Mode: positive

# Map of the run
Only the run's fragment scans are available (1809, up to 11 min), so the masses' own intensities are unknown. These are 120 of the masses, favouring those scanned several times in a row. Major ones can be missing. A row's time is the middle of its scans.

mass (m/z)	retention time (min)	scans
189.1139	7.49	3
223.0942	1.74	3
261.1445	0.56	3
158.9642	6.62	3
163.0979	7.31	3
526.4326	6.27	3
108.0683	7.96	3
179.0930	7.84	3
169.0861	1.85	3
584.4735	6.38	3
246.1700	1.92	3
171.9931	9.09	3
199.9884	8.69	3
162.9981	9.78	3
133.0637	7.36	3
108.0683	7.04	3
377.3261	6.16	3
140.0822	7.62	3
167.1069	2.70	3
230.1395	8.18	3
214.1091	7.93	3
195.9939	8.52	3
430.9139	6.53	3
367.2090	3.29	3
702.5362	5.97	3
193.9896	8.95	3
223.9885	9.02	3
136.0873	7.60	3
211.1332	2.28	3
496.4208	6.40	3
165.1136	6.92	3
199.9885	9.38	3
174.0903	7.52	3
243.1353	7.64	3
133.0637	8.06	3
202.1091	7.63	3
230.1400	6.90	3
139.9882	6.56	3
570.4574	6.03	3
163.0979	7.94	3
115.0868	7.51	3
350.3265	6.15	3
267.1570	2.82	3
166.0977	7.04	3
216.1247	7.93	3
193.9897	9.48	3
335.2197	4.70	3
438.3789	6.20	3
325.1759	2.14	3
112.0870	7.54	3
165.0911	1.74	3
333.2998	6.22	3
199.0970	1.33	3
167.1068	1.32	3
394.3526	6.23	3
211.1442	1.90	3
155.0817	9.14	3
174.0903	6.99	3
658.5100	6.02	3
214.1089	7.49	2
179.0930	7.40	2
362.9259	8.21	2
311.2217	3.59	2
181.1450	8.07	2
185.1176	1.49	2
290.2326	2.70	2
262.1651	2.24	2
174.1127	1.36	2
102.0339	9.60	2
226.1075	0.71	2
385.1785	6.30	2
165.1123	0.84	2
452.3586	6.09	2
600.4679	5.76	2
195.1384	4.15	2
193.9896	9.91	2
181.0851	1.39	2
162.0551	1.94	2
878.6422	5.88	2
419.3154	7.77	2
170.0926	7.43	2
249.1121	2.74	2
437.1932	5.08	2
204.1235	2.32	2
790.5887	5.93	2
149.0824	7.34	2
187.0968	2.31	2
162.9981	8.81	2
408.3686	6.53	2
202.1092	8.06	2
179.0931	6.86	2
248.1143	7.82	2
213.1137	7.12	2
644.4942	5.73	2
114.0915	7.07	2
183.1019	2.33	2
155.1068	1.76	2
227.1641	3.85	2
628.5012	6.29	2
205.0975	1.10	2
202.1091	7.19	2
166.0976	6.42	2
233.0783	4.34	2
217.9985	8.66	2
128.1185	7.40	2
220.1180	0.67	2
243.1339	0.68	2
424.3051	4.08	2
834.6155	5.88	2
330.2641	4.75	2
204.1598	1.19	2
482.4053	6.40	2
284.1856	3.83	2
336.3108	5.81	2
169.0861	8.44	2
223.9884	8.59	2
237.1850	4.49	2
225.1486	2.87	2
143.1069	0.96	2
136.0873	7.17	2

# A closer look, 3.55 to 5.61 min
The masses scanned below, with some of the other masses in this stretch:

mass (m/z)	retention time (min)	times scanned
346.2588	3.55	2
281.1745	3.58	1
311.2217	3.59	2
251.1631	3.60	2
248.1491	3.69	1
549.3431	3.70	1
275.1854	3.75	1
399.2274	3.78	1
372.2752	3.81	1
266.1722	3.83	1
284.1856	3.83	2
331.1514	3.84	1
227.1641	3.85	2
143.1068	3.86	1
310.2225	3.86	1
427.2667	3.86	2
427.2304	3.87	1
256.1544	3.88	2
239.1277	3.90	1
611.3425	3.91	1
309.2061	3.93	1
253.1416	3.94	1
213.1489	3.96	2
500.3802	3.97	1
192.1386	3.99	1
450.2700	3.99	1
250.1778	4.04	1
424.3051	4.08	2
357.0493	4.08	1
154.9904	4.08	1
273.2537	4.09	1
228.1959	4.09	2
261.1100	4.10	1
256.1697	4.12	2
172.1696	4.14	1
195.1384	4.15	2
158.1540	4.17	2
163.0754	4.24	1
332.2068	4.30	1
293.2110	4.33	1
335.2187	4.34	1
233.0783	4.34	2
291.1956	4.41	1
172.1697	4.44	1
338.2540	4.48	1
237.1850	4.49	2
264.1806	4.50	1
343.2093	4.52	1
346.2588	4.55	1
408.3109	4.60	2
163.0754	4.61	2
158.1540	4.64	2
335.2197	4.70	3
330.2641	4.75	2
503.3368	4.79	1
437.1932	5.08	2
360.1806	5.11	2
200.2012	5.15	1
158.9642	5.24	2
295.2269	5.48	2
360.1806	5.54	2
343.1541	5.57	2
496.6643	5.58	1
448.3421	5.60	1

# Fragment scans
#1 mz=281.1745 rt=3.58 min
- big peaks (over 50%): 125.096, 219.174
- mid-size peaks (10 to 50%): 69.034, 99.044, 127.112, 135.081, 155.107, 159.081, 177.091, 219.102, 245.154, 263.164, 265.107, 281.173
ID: Ion formula C16H25O4+; adduct and structure open. Estimated probability 0.96.
Annotated peaks: 281.173 C16H25O4+ (precursor) | 263.164 C16H23O3+ | 245.154 C16H21O2+ | 219.174 C15H23O+ | 219.102 C13H15O3+ | 177.091 C11H13O2+ | 155.107 C9H15O2+ | 135.081 C9H11O+ | 127.112 C8H15O+ | 125.096 C8H13O+ | 99.044 C5H7O2+ | 69.034 C4H5O+

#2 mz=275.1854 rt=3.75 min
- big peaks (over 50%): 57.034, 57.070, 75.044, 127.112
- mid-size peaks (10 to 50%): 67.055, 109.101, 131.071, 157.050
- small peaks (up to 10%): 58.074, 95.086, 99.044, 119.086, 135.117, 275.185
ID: Ion formula C14H27O5+; adduct and structure open. Estimated probability 1.00. Class: Glycerolipids.
Annotated peaks: 275.185 C14H27O5+ (precursor) | 135.117 C10H15+ | 131.071 C6H11O3+ | 127.112 C8H15O+ | 119.086 C9H11+ | 109.101 C8H13+ | 99.044 C5H7O2+ | 95.086 C7H11+ | 75.044 C3H7O2+ | 67.055 C5H7+ | 57.070 C4H9+ | 57.034 C3H5O+

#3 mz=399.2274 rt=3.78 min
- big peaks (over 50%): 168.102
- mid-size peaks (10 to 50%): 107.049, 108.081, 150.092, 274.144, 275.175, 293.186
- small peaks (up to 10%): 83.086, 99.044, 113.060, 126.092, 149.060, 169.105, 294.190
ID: Ion C23H31N2O4+, likely [M+H]+ of C23H30N2O4; structure open. Estimated probability 0.84.
Annotated peaks: 293.186 C16H25N2O3+ | 275.175 C16H23N2O2+ | 274.144 C16H20NO3+ | 168.102 C9H14NO2+ | 150.092 C9H12NO+ | 108.081 C7H10N+ | 107.049 C7H7O+ | 99.044 C5H7O2+ | 83.086 C6H11+

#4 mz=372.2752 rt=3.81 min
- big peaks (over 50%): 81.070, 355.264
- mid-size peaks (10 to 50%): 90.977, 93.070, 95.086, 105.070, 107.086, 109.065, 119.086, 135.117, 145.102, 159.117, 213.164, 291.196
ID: Ion C20H38NO5+, likely [M+NH4]+ of C20H34O5; structure open. Estimated probability 0.73.
Annotated peaks: 291.196 C18H27O3+ | 159.117 C12H15+ | 145.102 C11H13+ | 135.117 C10H15+ | 119.086 C9H11+ | 109.065 C7H9O+ | 107.086 C8H11+ | 105.070 C8H9+ | 95.086 C7H11+ | 93.070 C7H9+ | 81.070 C6H9+

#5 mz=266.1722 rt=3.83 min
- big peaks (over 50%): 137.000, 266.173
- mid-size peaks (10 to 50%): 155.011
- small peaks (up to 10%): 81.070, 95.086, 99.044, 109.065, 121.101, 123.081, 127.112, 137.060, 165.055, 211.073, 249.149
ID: Low-mass fragments fit 127.112 C8H15O+, 99.044 C5H7O2+.

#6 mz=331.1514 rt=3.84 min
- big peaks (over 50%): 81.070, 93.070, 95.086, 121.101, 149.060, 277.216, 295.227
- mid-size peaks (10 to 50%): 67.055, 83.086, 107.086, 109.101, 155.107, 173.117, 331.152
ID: Ion C14H28KO6+, likely [M+K]+ of C14H28O6; structure open. This ion alone may not settle the call. Estimated probability 0.76.
Annotated peaks: 331.152 C14H28KO6+ (precursor) | 173.117 C9H17O3+ | 155.107 C9H15O2+ | 149.060 C9H9O2+ | 121.101 C9H13+ | 109.101 C8H13+ | 107.086 C8H11+ | 95.086 C7H11+ | 93.070 C7H9+ | 83.086 C6H11+ | 81.070 C6H9+ | 67.055 C5H7+

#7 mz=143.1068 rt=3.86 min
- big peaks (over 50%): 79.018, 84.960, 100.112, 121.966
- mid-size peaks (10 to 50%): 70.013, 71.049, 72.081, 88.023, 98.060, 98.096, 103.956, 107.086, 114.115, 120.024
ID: Tentative composition C8H15O2+. Much of the strong signal is not assigned to this ion.

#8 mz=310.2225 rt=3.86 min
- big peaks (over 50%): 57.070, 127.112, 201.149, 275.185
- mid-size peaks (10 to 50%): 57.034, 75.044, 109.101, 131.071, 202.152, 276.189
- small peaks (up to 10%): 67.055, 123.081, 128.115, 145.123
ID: Appears at about the same time as scan 6, and together they fit one molecule, C14H28O6, as [M+K]+ there and [M+NH4]+ here. [M+NH4]+ of C14H28O6; a weak lead is [3-(2,3-dihydroxypropoxy)-2-hydroxypropyl] octanoate, CCCCCCCC(=O)OCC(O)COCC(O)CO or something close to it. Estimated probability 0.52. Class: Glycerolipids.
Annotated peaks: 275.185 C14H27O5+ | 201.149 C11H21O3+ | 145.123 C8H17O2+ | 131.071 C6H11O3+ | 127.112 C8H15O+ | 109.101 C8H13+ | 75.044 C3H7O2+ | 67.055 C5H7+ | 57.070 C4H9+ | 57.034 C3H5O+
Possible structures for C14H28O6 [M+NH4]+ (probability): 0.42 [3-(2,3-dihydroxypropoxy)-2-hydroxypropyl] octanoate, CCCCCCCC(=O)OCC(O)COCC(O)CO | 0.04 [1-(2,3-dihydroxypropoxy)-3-hydroxypropan-2-yl] octanoate, CCCCCCCC(=O)OC(CO)COCC(O)CO | 0.03 [2-(2,3-dihydroxypropoxy)-3-hydroxypropyl] octanoate, CCCCCCCC(=O)OCC(CO)OCC(O)CO | 0.51 something else

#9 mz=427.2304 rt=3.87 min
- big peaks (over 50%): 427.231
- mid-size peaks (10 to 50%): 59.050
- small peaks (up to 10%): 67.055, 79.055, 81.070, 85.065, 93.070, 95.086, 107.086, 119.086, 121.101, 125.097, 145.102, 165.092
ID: Ion C20H36NaO8+, likely [M+Na]+ of C20H36O8; structure open. A better scan would help confirm this. Estimated probability 0.81.
Annotated peaks: 427.231 C20H36NaO8+ (precursor) | 165.092 C10H13O2+ | 145.102 C11H13+ | 125.097 C8H13O+ | 121.101 C9H13+ | 119.086 C9H11+ | 107.086 C8H11+ | 95.086 C7H11+ | 93.070 C7H9+ | 85.065 C5H9O+ | 81.070 C6H9+ | 79.055 C6H7+ | 67.055 C5H7+ | 59.050 C3H7O+

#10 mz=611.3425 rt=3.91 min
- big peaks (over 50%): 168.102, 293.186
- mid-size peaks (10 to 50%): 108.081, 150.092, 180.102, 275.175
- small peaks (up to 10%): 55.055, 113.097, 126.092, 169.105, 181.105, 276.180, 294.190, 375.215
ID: Tentative composition C33H47N4O7+. Estimated probability 0.85. Class: Tetrapyrroles and derivatives.
Annotated peaks: 293.186 C16H25N2O3+ | 275.175 C16H23N2O2+ | 180.102 C10H14NO2+ | 168.102 C9H14NO2+ | 150.092 C9H12NO+ | 108.081 C7H10N+

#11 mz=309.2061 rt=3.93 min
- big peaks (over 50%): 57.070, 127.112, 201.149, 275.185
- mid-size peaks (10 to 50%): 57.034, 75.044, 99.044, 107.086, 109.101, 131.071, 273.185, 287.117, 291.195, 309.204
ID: Ion formula C18H29O4+; adduct and structure open. A better scan would help confirm this. Estimated probability 0.97.
Annotated peaks: 309.204 C18H29O4+ (precursor) | 291.195 C18H27O3+ | 273.185 C18H25O2+ | 201.149 C11H21O3+ | 131.071 C6H11O3+ | 127.112 C8H15O+ | 109.101 C8H13+ | 107.086 C8H11+ | 99.044 C5H7O2+ | 75.044 C3H7O2+ | 57.070 C4H9+ | 57.034 C3H5O+

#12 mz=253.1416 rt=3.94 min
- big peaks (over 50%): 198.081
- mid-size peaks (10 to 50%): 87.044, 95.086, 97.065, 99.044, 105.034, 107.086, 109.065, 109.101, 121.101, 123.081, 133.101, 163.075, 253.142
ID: Tentative composition C12H22NaO4+. This ion alone may not settle the call. Estimated probability 0.88.
Annotated peaks: 253.142 C12H22NaO4+ (precursor) | 133.101 C10H13+ | 123.081 C8H11O+ | 121.101 C9H13+ | 109.101 C8H13+ | 109.065 C7H9O+ | 107.086 C8H11+ | 105.034 C7H5O+ | 99.044 C5H7O2+ | 97.065 C6H9O+ | 95.086 C7H11+ | 87.044 C4H7O2+

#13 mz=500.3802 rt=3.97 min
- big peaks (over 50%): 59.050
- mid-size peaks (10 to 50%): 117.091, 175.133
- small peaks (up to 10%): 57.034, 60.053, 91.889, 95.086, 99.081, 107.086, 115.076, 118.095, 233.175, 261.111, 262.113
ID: [M+NH4]+ of C24H50O9; best candidate, uncertain: PPG (8), CC(O)COC(C)COC(C)COC(C)COC(C)COC(C)COC(C)COC(C)CO. Estimated probability 0.70. Class: Organooxygen compounds.
Annotated peaks: 233.175 C12H25O4+ | 175.133 C9H19O3+ | 117.091 C6H13O2+ | 59.050 C3H7O+ | 57.034 C3H5O+
Possible structures for C24H50O9 [M+NH4]+ (probability): 0.70 PPG (8), CC(O)COC(C)COC(C)COC(C)COC(C)COC(C)COC(C)COC(C)CO | 0.06 CC(O)COC(C)COC(C)COC(C)COCC(C)OCC(C)OCC(C)OCC(C)O | 0.24 something else

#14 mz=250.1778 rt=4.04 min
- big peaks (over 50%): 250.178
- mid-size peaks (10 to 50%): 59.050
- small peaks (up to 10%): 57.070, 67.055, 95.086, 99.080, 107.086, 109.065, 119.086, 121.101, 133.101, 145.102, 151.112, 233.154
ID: [M+Na]+ of C13H25NO2; a weak lead is 13-aminotridec-8-enoic acid, NCCCCC=CCCCCCCC(=O)O or something close to it. Estimated probability 0.59. Class: Fatty Acyls. This ion alone may not settle the call.
Annotated peaks: 250.178 C13H25NNaO2+ (precursor) | 151.112 C10H15O+ | 145.102 C11H13+ | 133.101 C10H13+ | 121.101 C9H13+ | 119.086 C9H11+ | 109.065 C7H9O+ | 107.086 C8H11+ | 99.080 C6H11O+ | 95.086 C7H11+ | 67.055 C5H7+ | 59.050 C3H7O+ | 57.070 C4H9+

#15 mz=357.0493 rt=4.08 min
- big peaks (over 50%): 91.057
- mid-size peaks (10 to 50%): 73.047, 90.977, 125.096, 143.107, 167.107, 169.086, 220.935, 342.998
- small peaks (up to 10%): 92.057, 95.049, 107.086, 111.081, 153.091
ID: Low-mass fragments fit 143.107 C8H15O2+, 125.096 C8H13O+, 111.081 C7H11O+, 107.086 C8H11+, 95.049 C6H7O+.

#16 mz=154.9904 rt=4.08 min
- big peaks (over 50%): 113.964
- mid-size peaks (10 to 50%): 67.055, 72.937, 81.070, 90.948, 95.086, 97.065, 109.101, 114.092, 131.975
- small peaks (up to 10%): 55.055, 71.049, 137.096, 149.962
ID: Reads as iron adduct ion (FeC4H7N2O+). Estimated probability 0.95.

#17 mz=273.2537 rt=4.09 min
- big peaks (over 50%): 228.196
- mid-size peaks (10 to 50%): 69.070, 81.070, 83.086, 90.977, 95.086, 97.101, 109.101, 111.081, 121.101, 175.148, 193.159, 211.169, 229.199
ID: Losses from the precursor: C2H7N to 228.196. Low-mass fragments fit 109.101 C8H13+, 97.101 C7H13+, 95.086 C7H11+, 83.086 C6H11+, 81.070 C6H9+, 69.070 C5H9+. Candidate ion formulas, none certain: C15H33N2O2+, score 0.22.

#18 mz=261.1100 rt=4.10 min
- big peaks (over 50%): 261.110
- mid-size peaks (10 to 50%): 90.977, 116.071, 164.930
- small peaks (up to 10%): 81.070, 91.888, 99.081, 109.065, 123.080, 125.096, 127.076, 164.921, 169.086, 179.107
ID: Ion formula C13H18NaO4+; adduct and structure open. This ion alone may not settle the call.

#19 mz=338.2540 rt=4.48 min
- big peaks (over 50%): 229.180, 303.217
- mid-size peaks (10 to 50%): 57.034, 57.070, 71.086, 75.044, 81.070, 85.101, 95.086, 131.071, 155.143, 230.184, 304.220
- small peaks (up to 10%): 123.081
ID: [M+NH4]+ of C16H32O6; best candidate, uncertain: [3-(2,3-dihydroxypropoxy)-2-hydroxypropyl] decanoate, CCCCCCCCCC(=O)OCC(O)COCC(O)CO. Estimated probability 0.51. Class: Glycerolipids.
Annotated peaks: 303.217 C16H31O5+ | 229.180 C13H25O3+ | 155.143 C10H19O+ | 131.071 C6H11O3+ | 123.081 C8H11O+ | 95.086 C7H11+ | 85.101 C6H13+ | 81.070 C6H9+ | 75.044 C3H7O2+ | 71.086 C5H11+ | 57.070 C4H9+ | 57.034 C3H5O+
Possible structures for C16H32O6 [M+NH4]+ (probability): 0.51 [3-(2,3-dihydroxypropoxy)-2-hydroxypropyl] decanoate, CCCCCCCCCC(=O)OCC(O)COCC(O)CO | 0.04 [2-(2,3-dihydroxypropoxy)-3-hydroxypropyl] decanoate, CCCCCCCCCC(=O)OCC(CO)OCC(O)CO | 0.45 something else

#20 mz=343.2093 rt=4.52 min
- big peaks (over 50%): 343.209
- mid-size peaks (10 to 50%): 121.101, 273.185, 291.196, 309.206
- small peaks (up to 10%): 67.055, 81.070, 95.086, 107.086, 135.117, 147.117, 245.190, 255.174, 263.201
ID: Comes out with scan 19, and the two masses fit one molecule, C16H32O6, as [M+NH4]+ there and [M+Na]+ here. That would make the ion C16H32NaO6+.

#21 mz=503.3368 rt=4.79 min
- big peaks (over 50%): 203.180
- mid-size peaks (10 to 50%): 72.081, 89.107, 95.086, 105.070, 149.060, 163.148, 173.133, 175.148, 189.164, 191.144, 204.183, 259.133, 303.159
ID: [M+H]+ of C30H46O6; best candidate, uncertain: Medicagenic acid, CC1(C)CCC2(C(=O)O)CCC3(C)C(=CCC4C5(C)CC(O)C(O)C(C)(C(=O)O)C5CCC43C)C2C1. Estimated probability 0.70. Class: Prenol lipids.
Annotated peaks: 303.159 C18H23O4+ | 259.133 C16H19O3+ | 203.180 C15H23+ | 191.144 C13H19O+ | 189.164 C14H21+ | 175.148 C13H19+ | 173.133 C13H17+ | 163.148 C12H19+ | 149.060 C9H9O2+ | 105.070 C8H9+ | 95.086 C7H11+
Possible structures for C30H46O6 [M+H]+ (probability): 0.70 Medicagenic acid, CC1(C)CCC2(C(=O)O)CCC3(C)C(=CCC4C5(C)CC(O)C(O)C(C)(C(=O)O)C5CCC43C)C2C1 | 0.30 something else

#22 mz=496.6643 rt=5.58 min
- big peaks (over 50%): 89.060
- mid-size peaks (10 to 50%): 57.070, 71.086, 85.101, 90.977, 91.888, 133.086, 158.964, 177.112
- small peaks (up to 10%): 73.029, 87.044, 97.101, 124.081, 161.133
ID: Low-mass fragments fit 161.133 C12H17+, 133.086 C6H13O3+, 97.101 C7H13+, 89.060 C4H9O2+, 87.044 C4H7O2+, 85.101 C6H13+, 73.029 C3H5O2+, 71.086 C5H11+, 57.070 C4H9+.

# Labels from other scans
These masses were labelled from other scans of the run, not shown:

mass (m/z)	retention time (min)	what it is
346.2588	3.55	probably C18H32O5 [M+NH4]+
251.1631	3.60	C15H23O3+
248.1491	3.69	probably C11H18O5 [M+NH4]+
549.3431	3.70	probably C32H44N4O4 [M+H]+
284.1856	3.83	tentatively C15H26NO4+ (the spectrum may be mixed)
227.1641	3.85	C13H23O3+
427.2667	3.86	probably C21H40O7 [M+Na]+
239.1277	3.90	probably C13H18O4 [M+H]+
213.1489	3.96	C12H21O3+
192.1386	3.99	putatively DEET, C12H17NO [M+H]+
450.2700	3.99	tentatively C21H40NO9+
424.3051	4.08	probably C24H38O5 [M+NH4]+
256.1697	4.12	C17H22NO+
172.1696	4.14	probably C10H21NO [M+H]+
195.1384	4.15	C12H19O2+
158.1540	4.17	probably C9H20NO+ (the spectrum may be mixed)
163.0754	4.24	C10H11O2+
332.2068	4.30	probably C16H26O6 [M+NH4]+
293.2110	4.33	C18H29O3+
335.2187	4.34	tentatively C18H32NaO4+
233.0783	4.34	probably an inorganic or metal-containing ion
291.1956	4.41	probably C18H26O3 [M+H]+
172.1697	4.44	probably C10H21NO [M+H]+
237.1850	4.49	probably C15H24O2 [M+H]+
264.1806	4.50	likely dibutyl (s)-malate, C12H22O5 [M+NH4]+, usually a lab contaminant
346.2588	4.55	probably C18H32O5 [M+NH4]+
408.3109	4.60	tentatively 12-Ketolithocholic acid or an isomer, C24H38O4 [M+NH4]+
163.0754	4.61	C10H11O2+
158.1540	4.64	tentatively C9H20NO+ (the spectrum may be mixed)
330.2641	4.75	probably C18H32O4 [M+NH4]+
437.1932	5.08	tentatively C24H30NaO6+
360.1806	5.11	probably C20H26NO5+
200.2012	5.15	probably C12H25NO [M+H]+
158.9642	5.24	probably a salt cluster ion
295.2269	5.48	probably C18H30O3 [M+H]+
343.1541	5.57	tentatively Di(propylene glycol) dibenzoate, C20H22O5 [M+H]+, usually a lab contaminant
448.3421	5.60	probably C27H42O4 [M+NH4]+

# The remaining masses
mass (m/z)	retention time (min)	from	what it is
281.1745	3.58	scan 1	C16H25O4+
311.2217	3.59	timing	probably [M+H-H2O]+ of the molecule that gives 346.2588 (C18H32O5)
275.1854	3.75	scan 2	C14H27O5+
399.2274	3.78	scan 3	probably C23H30N2O4 [M+H]+
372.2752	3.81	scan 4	probably C20H34O5 [M+NH4]+
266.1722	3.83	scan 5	no label
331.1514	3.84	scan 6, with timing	probably [M+K]+ of the molecule that gives 310.2225 (C14H28O6)
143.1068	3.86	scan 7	tentatively C8H15O2+ (the spectrum may be mixed)
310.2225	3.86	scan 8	tentatively [3-(2,3-dihydroxypropoxy)-2-hydroxypropyl] octanoate or an isomer, C14H28O6 [M+NH4]+
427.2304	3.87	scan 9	probably C20H36O8 [M+Na]+
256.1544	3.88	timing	probably [M+NH4]+ of the molecule that gives 239.1277 (C13H18O4)
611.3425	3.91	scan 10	tentatively C33H47N4O7+
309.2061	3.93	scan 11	probably C18H29O4+
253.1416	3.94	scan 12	tentatively C12H22NaO4+
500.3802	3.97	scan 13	tentatively PPG (8), C24H50O9 [M+NH4]+, usually a lab contaminant
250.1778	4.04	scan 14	tentatively 13-aminotridec-8-enoic acid or an isomer, C13H25NO2 [M+Na]+
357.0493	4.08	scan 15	no label
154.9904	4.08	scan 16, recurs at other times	probably an iron adduct ion (perhaps background, or a peak's tail)
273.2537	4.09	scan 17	no label
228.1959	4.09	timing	probably [M+H]+ of the molecule that gives 250.1778 (tentatively 13-aminotridec-8-enoic acid or an isomer)
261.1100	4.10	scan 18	probably C13H18NaO4+
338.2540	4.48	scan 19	tentatively [3-(2,3-dihydroxypropoxy)-2-hydroxypropyl] decanoate, C16H32O6 [M+NH4]+
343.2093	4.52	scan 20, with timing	probably [M+Na]+ of the molecule that gives 338.2540 (C16H32O6)
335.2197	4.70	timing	probably [M+Na]+ of the molecule that gives 330.2641 (C18H32O4)
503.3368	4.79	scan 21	tentatively Medicagenic acid, C30H46O6 [M+H]+
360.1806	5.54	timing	probably [M+NH4]+ of the molecule that gives 343.1541 (tentatively Di(propylene glycol) dibenzoate), usually a lab contaminant
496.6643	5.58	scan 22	no label

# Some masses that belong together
- At 3.55 min, 2 masses probably come from one molecule, C18H32O5: 346.2588 [M+NH4]+ and 311.2217 [M+H-H2O]+.
- At 3.86 min, 2 masses probably come from one molecule, tentatively [3-(2,3-dihydroxypropoxy)-2-hydroxypropyl] octanoate or an isomer (C14H28O6): 310.2225 [M+NH4]+ and 331.1514 [M+K]+.
- At 3.90 min, 2 masses probably come from one molecule, C13H18O4: 239.1277 [M+H]+ and 256.1544 [M+NH4]+.
- At 4.04 min, 2 masses probably come from one molecule, tentatively 13-aminotridec-8-enoic acid or an isomer (C13H25NO2): 250.1778 [M+Na]+ and 228.1959 [M+H]+.
- At 4.48 min, 2 masses probably come from one molecule, tentatively [3-(2,3-dihydroxypropoxy)-2-hydroxypropyl] decanoate (C16H32O6): 338.2540 [M+NH4]+ and 343.2093 [M+Na]+.
- At 4.75 min, 2 masses probably come from one molecule, C18H32O4: 330.2641 [M+NH4]+ and 335.2197 [M+Na]+.
- At 5.57 min, 2 masses probably come from one molecule, tentatively Di(propylene glycol) dibenzoate (C20H22O5), usually a lab contaminant: 343.1541 [M+H]+ and 360.1806 [M+NH4]+.